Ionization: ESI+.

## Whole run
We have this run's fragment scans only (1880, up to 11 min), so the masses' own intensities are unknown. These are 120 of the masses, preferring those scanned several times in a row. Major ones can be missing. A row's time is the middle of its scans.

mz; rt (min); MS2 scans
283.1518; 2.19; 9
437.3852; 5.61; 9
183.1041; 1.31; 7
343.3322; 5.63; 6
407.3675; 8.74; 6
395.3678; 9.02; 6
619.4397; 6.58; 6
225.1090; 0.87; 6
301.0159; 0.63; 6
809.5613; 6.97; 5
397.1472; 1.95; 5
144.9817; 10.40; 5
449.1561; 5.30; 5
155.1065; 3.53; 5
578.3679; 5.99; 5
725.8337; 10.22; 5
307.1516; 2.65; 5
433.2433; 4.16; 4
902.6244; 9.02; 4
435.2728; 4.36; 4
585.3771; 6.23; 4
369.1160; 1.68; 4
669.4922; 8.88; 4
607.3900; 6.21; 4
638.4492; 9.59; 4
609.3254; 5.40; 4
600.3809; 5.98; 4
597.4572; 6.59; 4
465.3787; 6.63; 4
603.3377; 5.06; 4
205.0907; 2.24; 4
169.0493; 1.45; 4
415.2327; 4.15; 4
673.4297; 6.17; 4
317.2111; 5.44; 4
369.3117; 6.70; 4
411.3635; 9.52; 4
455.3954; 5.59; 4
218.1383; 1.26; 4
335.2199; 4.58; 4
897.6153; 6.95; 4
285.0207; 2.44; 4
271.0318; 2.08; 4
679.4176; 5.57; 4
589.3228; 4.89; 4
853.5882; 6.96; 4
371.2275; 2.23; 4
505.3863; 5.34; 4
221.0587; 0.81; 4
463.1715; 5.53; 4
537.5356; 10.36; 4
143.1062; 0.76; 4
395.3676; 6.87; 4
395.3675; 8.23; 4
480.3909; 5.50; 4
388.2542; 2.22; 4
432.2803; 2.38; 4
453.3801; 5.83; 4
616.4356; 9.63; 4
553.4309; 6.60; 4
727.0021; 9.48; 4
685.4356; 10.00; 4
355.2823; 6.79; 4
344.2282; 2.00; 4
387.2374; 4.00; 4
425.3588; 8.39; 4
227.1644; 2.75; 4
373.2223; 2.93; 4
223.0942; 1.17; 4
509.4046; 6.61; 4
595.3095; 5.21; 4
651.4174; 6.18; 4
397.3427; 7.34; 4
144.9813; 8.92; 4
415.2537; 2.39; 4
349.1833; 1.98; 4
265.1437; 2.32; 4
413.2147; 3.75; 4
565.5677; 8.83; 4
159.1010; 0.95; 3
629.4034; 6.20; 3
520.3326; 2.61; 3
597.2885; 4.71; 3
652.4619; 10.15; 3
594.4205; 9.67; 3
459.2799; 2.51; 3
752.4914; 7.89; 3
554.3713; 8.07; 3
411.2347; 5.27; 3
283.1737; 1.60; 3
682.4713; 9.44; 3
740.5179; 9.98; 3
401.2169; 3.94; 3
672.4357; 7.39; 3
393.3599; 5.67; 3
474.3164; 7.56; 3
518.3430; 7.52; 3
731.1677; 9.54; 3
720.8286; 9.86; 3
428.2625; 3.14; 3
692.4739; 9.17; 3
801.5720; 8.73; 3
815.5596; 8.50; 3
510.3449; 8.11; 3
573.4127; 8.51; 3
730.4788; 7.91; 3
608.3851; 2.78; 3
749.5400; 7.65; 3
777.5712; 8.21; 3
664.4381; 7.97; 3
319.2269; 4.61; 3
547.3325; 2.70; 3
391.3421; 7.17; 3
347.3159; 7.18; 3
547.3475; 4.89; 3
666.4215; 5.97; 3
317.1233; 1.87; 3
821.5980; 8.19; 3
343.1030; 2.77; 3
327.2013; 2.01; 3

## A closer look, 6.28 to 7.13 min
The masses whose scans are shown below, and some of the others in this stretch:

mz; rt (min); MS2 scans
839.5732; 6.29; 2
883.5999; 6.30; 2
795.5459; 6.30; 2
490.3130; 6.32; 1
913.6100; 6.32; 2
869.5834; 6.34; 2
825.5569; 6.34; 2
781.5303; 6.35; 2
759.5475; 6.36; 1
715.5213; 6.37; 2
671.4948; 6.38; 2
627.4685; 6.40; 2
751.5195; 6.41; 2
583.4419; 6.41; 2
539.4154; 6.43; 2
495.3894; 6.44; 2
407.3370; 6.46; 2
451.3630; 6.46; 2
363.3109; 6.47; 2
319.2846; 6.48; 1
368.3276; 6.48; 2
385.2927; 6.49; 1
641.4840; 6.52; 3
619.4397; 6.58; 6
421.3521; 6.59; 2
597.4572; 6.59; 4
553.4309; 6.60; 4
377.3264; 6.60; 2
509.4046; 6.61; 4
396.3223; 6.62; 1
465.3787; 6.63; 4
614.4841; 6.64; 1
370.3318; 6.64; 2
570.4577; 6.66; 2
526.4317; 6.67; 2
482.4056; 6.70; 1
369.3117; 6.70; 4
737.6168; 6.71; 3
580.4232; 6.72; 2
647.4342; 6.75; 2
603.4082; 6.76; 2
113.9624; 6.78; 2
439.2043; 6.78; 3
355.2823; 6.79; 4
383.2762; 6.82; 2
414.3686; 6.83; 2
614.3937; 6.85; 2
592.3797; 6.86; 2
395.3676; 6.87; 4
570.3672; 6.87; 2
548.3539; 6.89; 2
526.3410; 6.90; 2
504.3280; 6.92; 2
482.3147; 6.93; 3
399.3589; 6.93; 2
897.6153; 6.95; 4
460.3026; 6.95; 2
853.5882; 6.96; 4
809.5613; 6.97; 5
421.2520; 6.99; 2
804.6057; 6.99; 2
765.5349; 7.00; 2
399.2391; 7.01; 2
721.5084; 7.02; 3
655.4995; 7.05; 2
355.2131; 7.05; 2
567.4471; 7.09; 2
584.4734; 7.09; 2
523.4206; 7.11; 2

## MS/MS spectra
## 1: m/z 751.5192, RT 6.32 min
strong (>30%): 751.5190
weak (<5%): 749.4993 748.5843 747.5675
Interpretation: Ion formula probably C43H77O6P2+. A better scan would help confirm this.

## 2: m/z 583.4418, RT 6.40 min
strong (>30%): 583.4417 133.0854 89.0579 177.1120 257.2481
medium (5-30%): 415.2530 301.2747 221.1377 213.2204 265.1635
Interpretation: [M+H]+ of C30H62O10; a weak lead is Polidocanol, CCCCCCCCCCCCOCCOCCOCCOCCOCCOCCOCCOCCOCCO or something close to it. Class: Organooxygen compounds.
Peaks:
133.0854 C6H13O3+
177.1120 C8H17O4+
213.2204 C14H29O+
221.1377 C10H21O5+
257.2481 C16H33O2+
265.1635 C12H25O6+
415.2530 C18H39O10+
583.4417 C30H63O10+ precursor

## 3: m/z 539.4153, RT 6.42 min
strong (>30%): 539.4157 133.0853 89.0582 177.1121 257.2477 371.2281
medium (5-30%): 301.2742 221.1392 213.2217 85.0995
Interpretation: [M+H]+ of C28H58O9; a weak lead is Octaethylene glycol monododecyl ether, CCCCCCCCCCCCOCCOCCOCCOCCOCCOCCOCCOCCO or something close to it. Class: Organooxygen compounds.
Peaks:
133.0853 C6H13O3+
177.1121 C8H17O4+
213.2217 C14H29O+
257.2477 C16H33O2+
301.2742 C18H37O3+
371.2281 C16H35O9+
539.4157 C28H59O9+ precursor

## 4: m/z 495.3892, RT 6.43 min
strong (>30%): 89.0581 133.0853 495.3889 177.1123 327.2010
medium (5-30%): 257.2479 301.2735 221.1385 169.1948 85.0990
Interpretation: Ion C26H55O8+, likely [M+H]+ of C26H54O8; structure open. Class: Organooxygen compounds.
Possible structures for C26H54O8 [M+H]+ (probability):
Dodecylheptaglycol, CCCCCCCCCCCCOCCOCCOCCOCCOCCOCCOCCO 0.48
something else 0.52
Peaks:
133.0853 C6H13O3+
169.1948 C12H25+
177.1123 C8H17O4+
221.1385 C10H21O5+
257.2479 C16H33O2+
301.2735 C18H37O3+
327.2010 C14H31O8+
495.3889 C26H55O8+ precursor

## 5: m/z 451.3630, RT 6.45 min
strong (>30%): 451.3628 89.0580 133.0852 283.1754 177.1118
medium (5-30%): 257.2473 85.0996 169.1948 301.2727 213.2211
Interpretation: Ion C24H51O7+, likely [M+H]+ of C24H50O7; structure open. Class: Organooxygen compounds.
Possible structures for C24H50O7 [M+H]+ (probability):
Hexaethylene glycol monododecyl ether, CCCCCCCCCCCCOCCOCCOCCOCCOCCOCCO 0.46
something else 0.54
Peaks:
169.1948 C12H25+
213.2211 C14H29O+
257.2473 C16H33O2+
283.1754 C12H27O7+
301.2727 C18H37O3+
451.3628 C24H51O7+ precursor

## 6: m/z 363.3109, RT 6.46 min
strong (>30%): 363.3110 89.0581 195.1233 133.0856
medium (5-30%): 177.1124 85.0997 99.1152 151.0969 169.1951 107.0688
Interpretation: Ion formula C20H43O5+; adduct and structure open. Class: Organooxygen compounds.
Peaks:
151.0969 C6H15O4+
169.1951 C12H25+
195.1233 C8H19O5+
363.3110 C20H43O5+ precursor

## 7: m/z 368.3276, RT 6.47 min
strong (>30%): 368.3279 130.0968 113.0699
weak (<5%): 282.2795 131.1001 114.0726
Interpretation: Ion formula probably C21H42N3O2+. This ion alone may not settle the call.
Peaks:
113.0699 C5H9N2O+
130.0968 C5H12N3O+
282.2795 C18H36NO+
368.3279 C21H42N3O2+ precursor

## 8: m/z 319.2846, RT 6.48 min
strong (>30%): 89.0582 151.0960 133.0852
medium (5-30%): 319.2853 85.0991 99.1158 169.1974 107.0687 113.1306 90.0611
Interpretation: Ion C18H39O4+, likely [M+H]+ of C18H38O4; structure open. A better scan would help confirm this.
Peaks:
99.1158 C7H15+
151.0960 C6H15O4+
319.2853 C18H39O4+ precursor

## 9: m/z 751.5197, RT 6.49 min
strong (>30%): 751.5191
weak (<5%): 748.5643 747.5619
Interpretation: Ion formula C37H76NaO13+; adduct and structure open. This ion alone may not settle the call.

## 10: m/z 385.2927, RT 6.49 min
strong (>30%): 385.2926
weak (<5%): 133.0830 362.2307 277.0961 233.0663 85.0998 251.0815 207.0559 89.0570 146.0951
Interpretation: Ion formula probably C20H42NaO5+. This ion alone may not settle the call.

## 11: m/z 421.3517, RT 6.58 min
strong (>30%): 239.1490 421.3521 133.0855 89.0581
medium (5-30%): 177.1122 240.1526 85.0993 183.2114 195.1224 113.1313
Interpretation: Ion C23H49O6+, likely [M+H]+ of C23H48O6; structure open. A better scan would help confirm this.
Peaks:
113.1313 C8H17+
183.2114 C13H27+
195.1224 C8H19O5+
239.1490 C10H23O6+
421.3521 C23H49O6+ precursor

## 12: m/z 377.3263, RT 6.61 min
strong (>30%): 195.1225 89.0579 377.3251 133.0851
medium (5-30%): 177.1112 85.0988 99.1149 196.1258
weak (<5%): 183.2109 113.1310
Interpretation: Ion C21H45O5+, likely [M+H]+ of C21H44O5; structure open. A better scan would help confirm this.
Possible structures for C21H44O5 [M+H]+ (probability):
2-[2-[2-(2-tridecoxyethoxy)ethoxy]ethoxy]ethanol, CCCCCCCCCCCCCOCCOCCOCCOCCO 0.28
1-[2-[2-[2-(2-pentoxyethoxy)ethoxy]ethoxy]ethoxy]octane, CCCCCCCCOCCOCCOCCOCCOCCCCC 0.03
1-[2-[2-[2-(2-hexoxyethoxy)ethoxy]ethoxy]ethoxy]heptane, CCCCCCCOCCOCCOCCOCCOCCCCCC 0.03
something else 0.66
Peaks:
183.2109 C13H27+
195.1225 C8H19O5+
377.3251 C21H45O5+ precursor

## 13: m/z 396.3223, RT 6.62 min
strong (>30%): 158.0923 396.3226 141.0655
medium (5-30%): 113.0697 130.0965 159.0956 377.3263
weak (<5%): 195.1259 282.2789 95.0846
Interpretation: Ion formula probably C22H42N3O3+. Class: Carboxylic acids and derivatives.
Peaks:
113.0697 C5H9N2O+
130.0965 C5H12N3O+
141.0655 C6H9N2O2+
158.0923 C6H12N3O2+
396.3226 C22H42N3O3+ precursor

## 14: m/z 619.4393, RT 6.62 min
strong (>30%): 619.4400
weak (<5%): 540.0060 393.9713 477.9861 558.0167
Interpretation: Ion formula C31H64NaO10+; adduct and structure open. This ion alone may not settle the call.

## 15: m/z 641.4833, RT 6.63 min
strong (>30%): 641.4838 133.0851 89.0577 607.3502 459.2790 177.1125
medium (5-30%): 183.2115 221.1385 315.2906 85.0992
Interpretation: Ion formula probably C33H69O11+. A better scan would help confirm this.
Possible structures for C33H68O11 [M+H]+ (probability):
C13-Alcohol-10-ethoxylate, CCCCCCCCCCCCCOCCOCCOCCOCCOCCOCCOCCOCCOCCOCCO 0.10
something else 0.90
Peaks:
133.0851 C6H13O3+
177.1125 C8H17O4+
221.1385 C10H21O5+
459.2790 C20H43O11+
641.4838 C33H69O11+ precursor

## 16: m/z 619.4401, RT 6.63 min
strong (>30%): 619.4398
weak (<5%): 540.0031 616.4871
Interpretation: Ion formula C31H64NaO10+; adduct and structure open. This ion alone may not settle the call.

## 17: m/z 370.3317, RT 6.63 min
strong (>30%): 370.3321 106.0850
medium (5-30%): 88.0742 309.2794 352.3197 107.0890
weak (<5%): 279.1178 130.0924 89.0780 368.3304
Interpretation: Ion formula C22H44NO3+; adduct and structure open. A better scan would help confirm this.

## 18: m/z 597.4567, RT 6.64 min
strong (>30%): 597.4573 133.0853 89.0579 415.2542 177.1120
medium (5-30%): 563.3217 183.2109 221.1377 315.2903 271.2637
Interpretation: Ion C31H65O10+, likely [M+H]+ of C31H64O10; structure open. Class: Organooxygen compounds.
Possible structures for C31H64O10 [M+H]+ (probability):
CCCCCCCCCCCCCOCCOCCOCCOCCOCCOCCOCCOCCOCCO 0.35
CCCCCCCCCCC(C)COCCOCCOCCOCCOCCOCCOCCOCCOCCO 0.04
CC(C)CCCCCCCCCCOCCOCCOCCOCCOCCOCCOCCOCCOCCO 0.04
CCCCCCCC(CCCCC)OCCOCCOCCOCCOCCOCCOCCOCCOCCO 0.03
something else 0.54
Peaks:
133.0853 C6H13O3+
177.1120 C8H17O4+
183.2109 C13H27+
221.1377 C10H21O5+
271.2637 C17H35O2+
415.2542 C18H39O10+
597.4573 C31H65O10+ precursor

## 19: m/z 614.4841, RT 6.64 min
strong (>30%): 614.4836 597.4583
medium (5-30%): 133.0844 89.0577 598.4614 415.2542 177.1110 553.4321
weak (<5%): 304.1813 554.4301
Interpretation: Comes out with scan 18, and the two masses fit one molecule, C31H64O10, as [M+H]+ there and [M+NH4]+ here. [M+NH4]+ of C31H64O10; a weak lead is CCCCCCCCCCCCCOCCOCCOCCOCCOCCOCCOCCOCCOCCO or something close to it. Class: Organooxygen compounds.
Possible structures for C31H64O10 [M+NH4]+ (probability):
CCCCCCCCCCCCCOCCOCCOCCOCCOCCOCCOCCOCCOCCO 0.37
CC(C)CCCCCCCCCCOCCOCCOCCOCCOCCOCCOCCOCCOCCO 0.06
CCCCCCCCCCC(C)COCCOCCOCCOCCOCCOCCOCCOCCOCCO 0.04
something else 0.53
Peaks:
177.1110 C8H17O4+
415.2542 C18H39O10+
553.4321 C29H61O9+
597.4583 C31H65O10+
614.4836 C31H68NO10+ precursor

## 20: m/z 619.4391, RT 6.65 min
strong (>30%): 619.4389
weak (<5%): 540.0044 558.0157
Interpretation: Appears at about the same time as scan 19, and the two masses fit one molecule, C31H64O10, as [M+NH4]+ there and [M+Na]+ here. That would make the ion C31H64NaO10+.

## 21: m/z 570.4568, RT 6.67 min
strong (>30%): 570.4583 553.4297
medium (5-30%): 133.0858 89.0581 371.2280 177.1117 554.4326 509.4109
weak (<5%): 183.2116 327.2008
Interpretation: Ion formula C29H64NO9+; adduct and structure open. A better scan would help confirm this.
Possible structures for C29H60O9 [M+NH4]+ (probability):
CCCCCCCCCCCCCOCCOCCOCCOCCOCCOCCOCCOCCO 0.19
something else 0.81
Peaks:
133.0858 C6H13O3+
177.1117 C8H17O4+
327.2008 C14H31O8+
371.2280 C16H35O9+
553.4297 C29H61O9+
570.4583 C29H64NO9+ precursor

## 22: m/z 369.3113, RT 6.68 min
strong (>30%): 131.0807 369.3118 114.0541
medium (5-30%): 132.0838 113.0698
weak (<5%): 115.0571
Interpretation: Ion C21H41N2O3+, likely [M+H]+ of C21H40N2O3; structure open.
Possible structures for C21H40N2O3 [M+H]+ (probability):
CCCCCCCCCCCCCCCC(=O)NCCN1CCOC1=O (in silico) 0.19
something else 0.81
Peaks:
113.0698 C5H9N2O+
114.0541 C5H8NO2+
131.0807 C5H11N2O2+
369.3118 C21H41N2O3+ precursor

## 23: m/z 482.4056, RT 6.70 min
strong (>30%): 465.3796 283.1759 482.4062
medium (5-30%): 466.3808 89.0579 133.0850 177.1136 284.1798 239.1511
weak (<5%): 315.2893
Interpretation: Ion C25H56NO7+, likely [M+NH4]+ of C25H52O7; structure open. Class: Organooxygen compounds. A better scan would help confirm this.
Possible structures for C25H52O7 [M+NH4]+ (probability):
CCCCCCCCCCCCCOCCOCCOCCOCCOCCOCCO 0.20
CCCCCCCCCCCC(C)OCCOCCOCCOCCOCCOCCO (in silico) 0.09
something else 0.71
Peaks:
283.1759 C12H27O7+
465.3796 C25H53O7+
482.4062 C25H56NO7+ precursor

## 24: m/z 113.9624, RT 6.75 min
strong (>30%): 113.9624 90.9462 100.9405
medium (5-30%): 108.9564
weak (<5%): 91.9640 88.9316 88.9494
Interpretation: Reads as inorganic or metal-containing ion.

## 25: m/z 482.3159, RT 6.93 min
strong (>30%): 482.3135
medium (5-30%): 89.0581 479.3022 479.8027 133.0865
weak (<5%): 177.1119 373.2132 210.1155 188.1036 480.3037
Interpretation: Unassigned.

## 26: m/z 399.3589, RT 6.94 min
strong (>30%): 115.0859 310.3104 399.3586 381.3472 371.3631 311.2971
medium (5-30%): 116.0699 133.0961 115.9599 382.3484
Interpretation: Formula candidates: C23H47N2O3+ 0.92. Top candidate: [M+H]+ of C23H46N2O3. Assuming C23H47N2O3+: fragments: 381.3472 C23H45N2O2+, 371.3631 C22H47N2O2+, 310.3104 C20H40NO+, 133.0961 C5H13N2O2+, 116.0699 C5H10NO2+, 115.0859 C5H11N2O+. Mass differences fit H2O to 381.3472, CO to 371.3631.

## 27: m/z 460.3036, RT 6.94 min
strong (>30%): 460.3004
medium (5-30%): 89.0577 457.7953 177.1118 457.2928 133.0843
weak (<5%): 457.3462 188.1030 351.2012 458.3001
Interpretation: Unknown.

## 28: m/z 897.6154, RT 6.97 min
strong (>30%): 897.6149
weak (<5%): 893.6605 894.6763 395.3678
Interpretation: Ion formula probably C44H90NaO16+. This ion alone may not settle the call.

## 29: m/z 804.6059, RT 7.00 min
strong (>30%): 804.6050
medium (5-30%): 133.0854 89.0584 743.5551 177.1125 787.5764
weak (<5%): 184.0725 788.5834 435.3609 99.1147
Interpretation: Ion formula probably C40H86NO14+. A better scan would help confirm this.

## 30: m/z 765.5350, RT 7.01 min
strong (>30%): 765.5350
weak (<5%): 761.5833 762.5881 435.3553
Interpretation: Ion formula probably C38H78NaO13+. This ion alone may not settle the call.

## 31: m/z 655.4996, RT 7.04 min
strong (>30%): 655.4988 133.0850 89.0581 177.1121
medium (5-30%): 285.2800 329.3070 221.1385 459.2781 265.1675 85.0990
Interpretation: Ion formula probably C34H71O11+. A better scan would help confirm this.
Possible structures for C34H70O11 [M+H]+ (probability):
CCCCCCCCCCCCCCOCCOCCOCCOCCOCCOCCOCCOCCOCCOCCO 0.27
something else 0.73
Peaks:
133.0850 C6H13O3+
177.1121 C8H17O4+
221.1385 C10H21O5+
459.2781 C20H43O11+
655.4988 C34H71O11+ precursor

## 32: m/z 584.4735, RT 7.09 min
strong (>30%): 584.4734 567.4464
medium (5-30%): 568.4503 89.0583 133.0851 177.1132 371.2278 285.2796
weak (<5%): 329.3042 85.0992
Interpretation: [M+NH4]+ of C30H62O9; a weak lead is CCCCCCCCCCCCCCOCCOCCOCCOCCOCCOCCOCCOCCO or something close to it. A better scan would help confirm this.
Peaks:
133.0851 C6H13O3+
285.2796 C18H37O2+
371.2278 C16H35O9+
567.4464 C30H63O9+
584.4734 C30H66NO9+ precursor

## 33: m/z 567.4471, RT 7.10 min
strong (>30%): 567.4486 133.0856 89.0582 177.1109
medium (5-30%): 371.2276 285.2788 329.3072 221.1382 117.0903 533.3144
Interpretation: Elutes with scan 32, and together they fit one molecule, C30H62O9, as [M+NH4]+ there and [M+H]+ here. The ion is then C30H63O9+.
Possible structures for C30H62O9 [M+H]+ (probability):
CCCCCCCCCCCCCCOCCOCCOCCOCCOCCOCCOCCOCCO 0.32
something else 0.68
Peaks:
117.0903 C6H13O2+
133.0856 C6H13O3+
177.1109 C8H17O4+
221.1382 C10H21O5+
285.2788 C18H37O2+
371.2276 C16H35O9+
567.4486 C30H63O9+ precursor

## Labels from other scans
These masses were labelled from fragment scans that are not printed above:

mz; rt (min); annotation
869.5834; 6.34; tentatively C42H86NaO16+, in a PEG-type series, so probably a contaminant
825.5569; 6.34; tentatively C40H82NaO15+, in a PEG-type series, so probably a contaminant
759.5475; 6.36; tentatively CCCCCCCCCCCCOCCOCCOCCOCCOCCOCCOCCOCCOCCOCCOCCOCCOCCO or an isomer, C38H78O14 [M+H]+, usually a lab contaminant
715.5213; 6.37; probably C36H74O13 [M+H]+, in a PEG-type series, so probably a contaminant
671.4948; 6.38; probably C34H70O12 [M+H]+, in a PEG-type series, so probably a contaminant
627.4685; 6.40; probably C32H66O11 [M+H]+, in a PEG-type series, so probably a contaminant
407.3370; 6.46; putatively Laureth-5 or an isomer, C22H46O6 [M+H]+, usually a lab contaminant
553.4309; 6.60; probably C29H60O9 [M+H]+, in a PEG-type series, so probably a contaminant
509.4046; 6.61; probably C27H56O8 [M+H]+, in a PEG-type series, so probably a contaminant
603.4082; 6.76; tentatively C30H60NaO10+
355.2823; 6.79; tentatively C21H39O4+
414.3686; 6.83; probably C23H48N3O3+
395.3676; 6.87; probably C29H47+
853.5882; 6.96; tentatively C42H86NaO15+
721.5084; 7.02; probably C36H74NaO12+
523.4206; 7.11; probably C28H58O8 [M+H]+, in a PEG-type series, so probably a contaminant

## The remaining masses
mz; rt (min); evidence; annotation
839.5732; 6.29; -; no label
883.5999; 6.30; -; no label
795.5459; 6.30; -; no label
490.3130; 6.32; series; likely an ethoxylated polymer, in a series 44.026 Da apart in neutral mass
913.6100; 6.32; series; likely an ethoxylated polymer, in a series 44.026 Da apart in neutral mass
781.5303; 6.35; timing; probably [M+Na]+ of the molecule that gives 759.5475 (C38H78O14), usually a lab contaminant
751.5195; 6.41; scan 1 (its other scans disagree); tentatively C43H77O6P2+
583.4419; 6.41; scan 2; tentatively Polidocanol or an isomer, C30H62O10 [M+H]+, usually a lab contaminant
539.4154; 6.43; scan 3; tentatively Octaethylene glycol monododecyl ether or an isomer, C28H58O9 [M+H]+, usually a lab contaminant
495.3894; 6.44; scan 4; probably C26H54O8 [M+H]+, in a PEG-type series, so probably a contaminant
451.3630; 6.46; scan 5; probably C24H50O7 [M+H]+, in a PEG-type series, so probably a contaminant
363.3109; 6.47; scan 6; C20H43O5+, in a PEG-type series, so probably a contaminant
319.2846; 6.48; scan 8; probably C18H38O4 [M+H]+, in a PEG-type series, so probably a contaminant
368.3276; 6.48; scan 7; tentatively C21H42N3O2+
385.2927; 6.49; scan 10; tentatively C20H42NaO5+
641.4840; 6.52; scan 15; tentatively C33H69O11+, in a PEG-type series, so probably a contaminant
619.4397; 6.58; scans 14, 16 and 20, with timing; probably [M+Na]+ of the molecule that gives 614.4841 (tentatively CCCCCCCCCCCCCOCCOCCOCCOCCOCCOCCOCCOCCOCCO or an isomer), usually a lab contaminant
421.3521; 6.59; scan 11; probably C23H48O6 [M+H]+, in a PEG-type series, so probably a contaminant
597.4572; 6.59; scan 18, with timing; probably [M+H]+ of the molecule that gives 614.4841 (tentatively CCCCCCCCCCCCCOCCOCCOCCOCCOCCOCCOCCOCCOCCO or an isomer), usually a lab contaminant
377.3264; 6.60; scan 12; probably C21H44O5 [M+H]+, in a PEG-type series, so probably a contaminant
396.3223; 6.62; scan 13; tentatively C22H42N3O3+
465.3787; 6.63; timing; probably [M+H]+ of the molecule that gives 482.4056 (C25H52O7)
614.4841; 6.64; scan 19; tentatively CCCCCCCCCCCCCOCCOCCOCCOCCOCCOCCOCCOCCOCCO or an isomer, C31H64O10 [M+NH4]+, usually a lab contaminant
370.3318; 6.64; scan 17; probably C22H44NO3+
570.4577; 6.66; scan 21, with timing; probably [M+NH4]+ of the molecule that gives 553.4309 (C29H60O9), in a PEG-type series, so probably a contaminant
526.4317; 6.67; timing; probably [M+NH4]+ of the molecule that gives 509.4046 (C27H56O8), in a PEG-type series, so probably a contaminant
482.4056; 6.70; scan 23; probably C25H52O7 [M+NH4]+
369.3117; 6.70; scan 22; probably C21H40N2O3 [M+H]+
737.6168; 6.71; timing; probably [2M+H]+ of the molecule that gives 369.3117 (C21H40N2O3)
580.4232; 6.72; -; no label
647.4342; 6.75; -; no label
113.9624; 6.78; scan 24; probably an inorganic or metal-containing ion
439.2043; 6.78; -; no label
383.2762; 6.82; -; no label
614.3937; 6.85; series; likely an ethoxylated polymer, in a series 44.026 Da apart in neutral mass
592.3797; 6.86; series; likely an ethoxylated polymer, in a series 44.026 Da apart in neutral mass
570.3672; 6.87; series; likely an ethoxylated polymer, in a series 44.026 Da apart in neutral mass
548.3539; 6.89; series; likely an ethoxylated polymer, in a series 44.026 Da apart in neutral mass
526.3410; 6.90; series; likely an ethoxylated polymer, in a series 44.026 Da apart in neutral mass
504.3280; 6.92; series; likely an ethoxylated polymer, in a series 44.026 Da apart in neutral mass
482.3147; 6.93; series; likely an ethoxylated polymer, in a series 44.026 Da apart in neutral mass
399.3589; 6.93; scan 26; no label
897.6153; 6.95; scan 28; tentatively C44H90NaO16+
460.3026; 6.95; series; likely an ethoxylated polymer, in a series 44.026 Da apart in neutral mass
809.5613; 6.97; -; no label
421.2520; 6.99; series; likely an ethoxylated polymer, in a series 44.026 Da apart in neutral mass
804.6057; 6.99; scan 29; tentatively C40H86NO14+
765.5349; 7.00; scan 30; tentatively C38H78NaO13+
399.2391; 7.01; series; likely an ethoxylated polymer, in a series 44.026 Da apart in neutral mass
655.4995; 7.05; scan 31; tentatively C34H71O11+, in a PEG-type series, so probably a contaminant
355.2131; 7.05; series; likely an ethoxylated polymer, in a series 44.026 Da apart in neutral mass
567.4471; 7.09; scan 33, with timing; probably [M+H]+ of the molecule that gives 584.4734 (tentatively CCCCCCCCCCCCCCOCCOCCOCCOCCOCCOCCOCCOCCO or an isomer), usually a lab contaminant
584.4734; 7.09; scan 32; tentatively CCCCCCCCCCCCCCOCCOCCOCCOCCOCCOCCOCCOCCO or an isomer, C30H62O9 [M+NH4]+, usually a lab contaminant

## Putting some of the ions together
- At 6.36 min, 2 masses probably come from one molecule, tentatively CCCCCCCCCCCCOCCOCCOCCOCCOCCOCCOCCOCCOCCOCCOCCOCCOCCO or an isomer (C38H78O14), usually a lab contaminant: 759.5475 [M+H]+ and 781.5303 [M+Na]+.
- At 6.60 min, 2 masses probably come from one molecule, C29H60O9, in a PEG-type series, so probably a contaminant: 553.4309 [M+H]+ and 570.4577 [M+NH4]+.
- At 6.61 min, 2 masses probably come from one molecule, C27H56O8, in a PEG-type series, so probably a contaminant: 509.4046 [M+H]+ and 526.4317 [M+NH4]+.
- At 6.64 min, 3 masses probably come from one molecule, tentatively CCCCCCCCCCCCCOCCOCCOCCOCCOCCOCCOCCOCCOCCO or an isomer (C31H64O10), usually a lab contaminant: 614.4841 [M+NH4]+, 597.4572 [M+H]+ and 619.4397 [M+Na]+.
- At 6.70 min, 2 masses probably come from one molecule, C25H52O7: 482.4056 [M+NH4]+ and 465.3787 [M+H]+.
- At 6.70 min, 2 masses probably come from one molecule, C21H40N2O3: 369.3117 [M+H]+ and 737.6168 [2M+H]+.
- At 7.09 min, 2 masses probably come from one molecule, tentatively CCCCCCCCCCCCCCOCCOCCOCCOCCOCCOCCOCCOCCO or an isomer (C30H62O9), usually a lab contaminant: 584.4734 [M+NH4]+ and 567.4471 [M+H]+.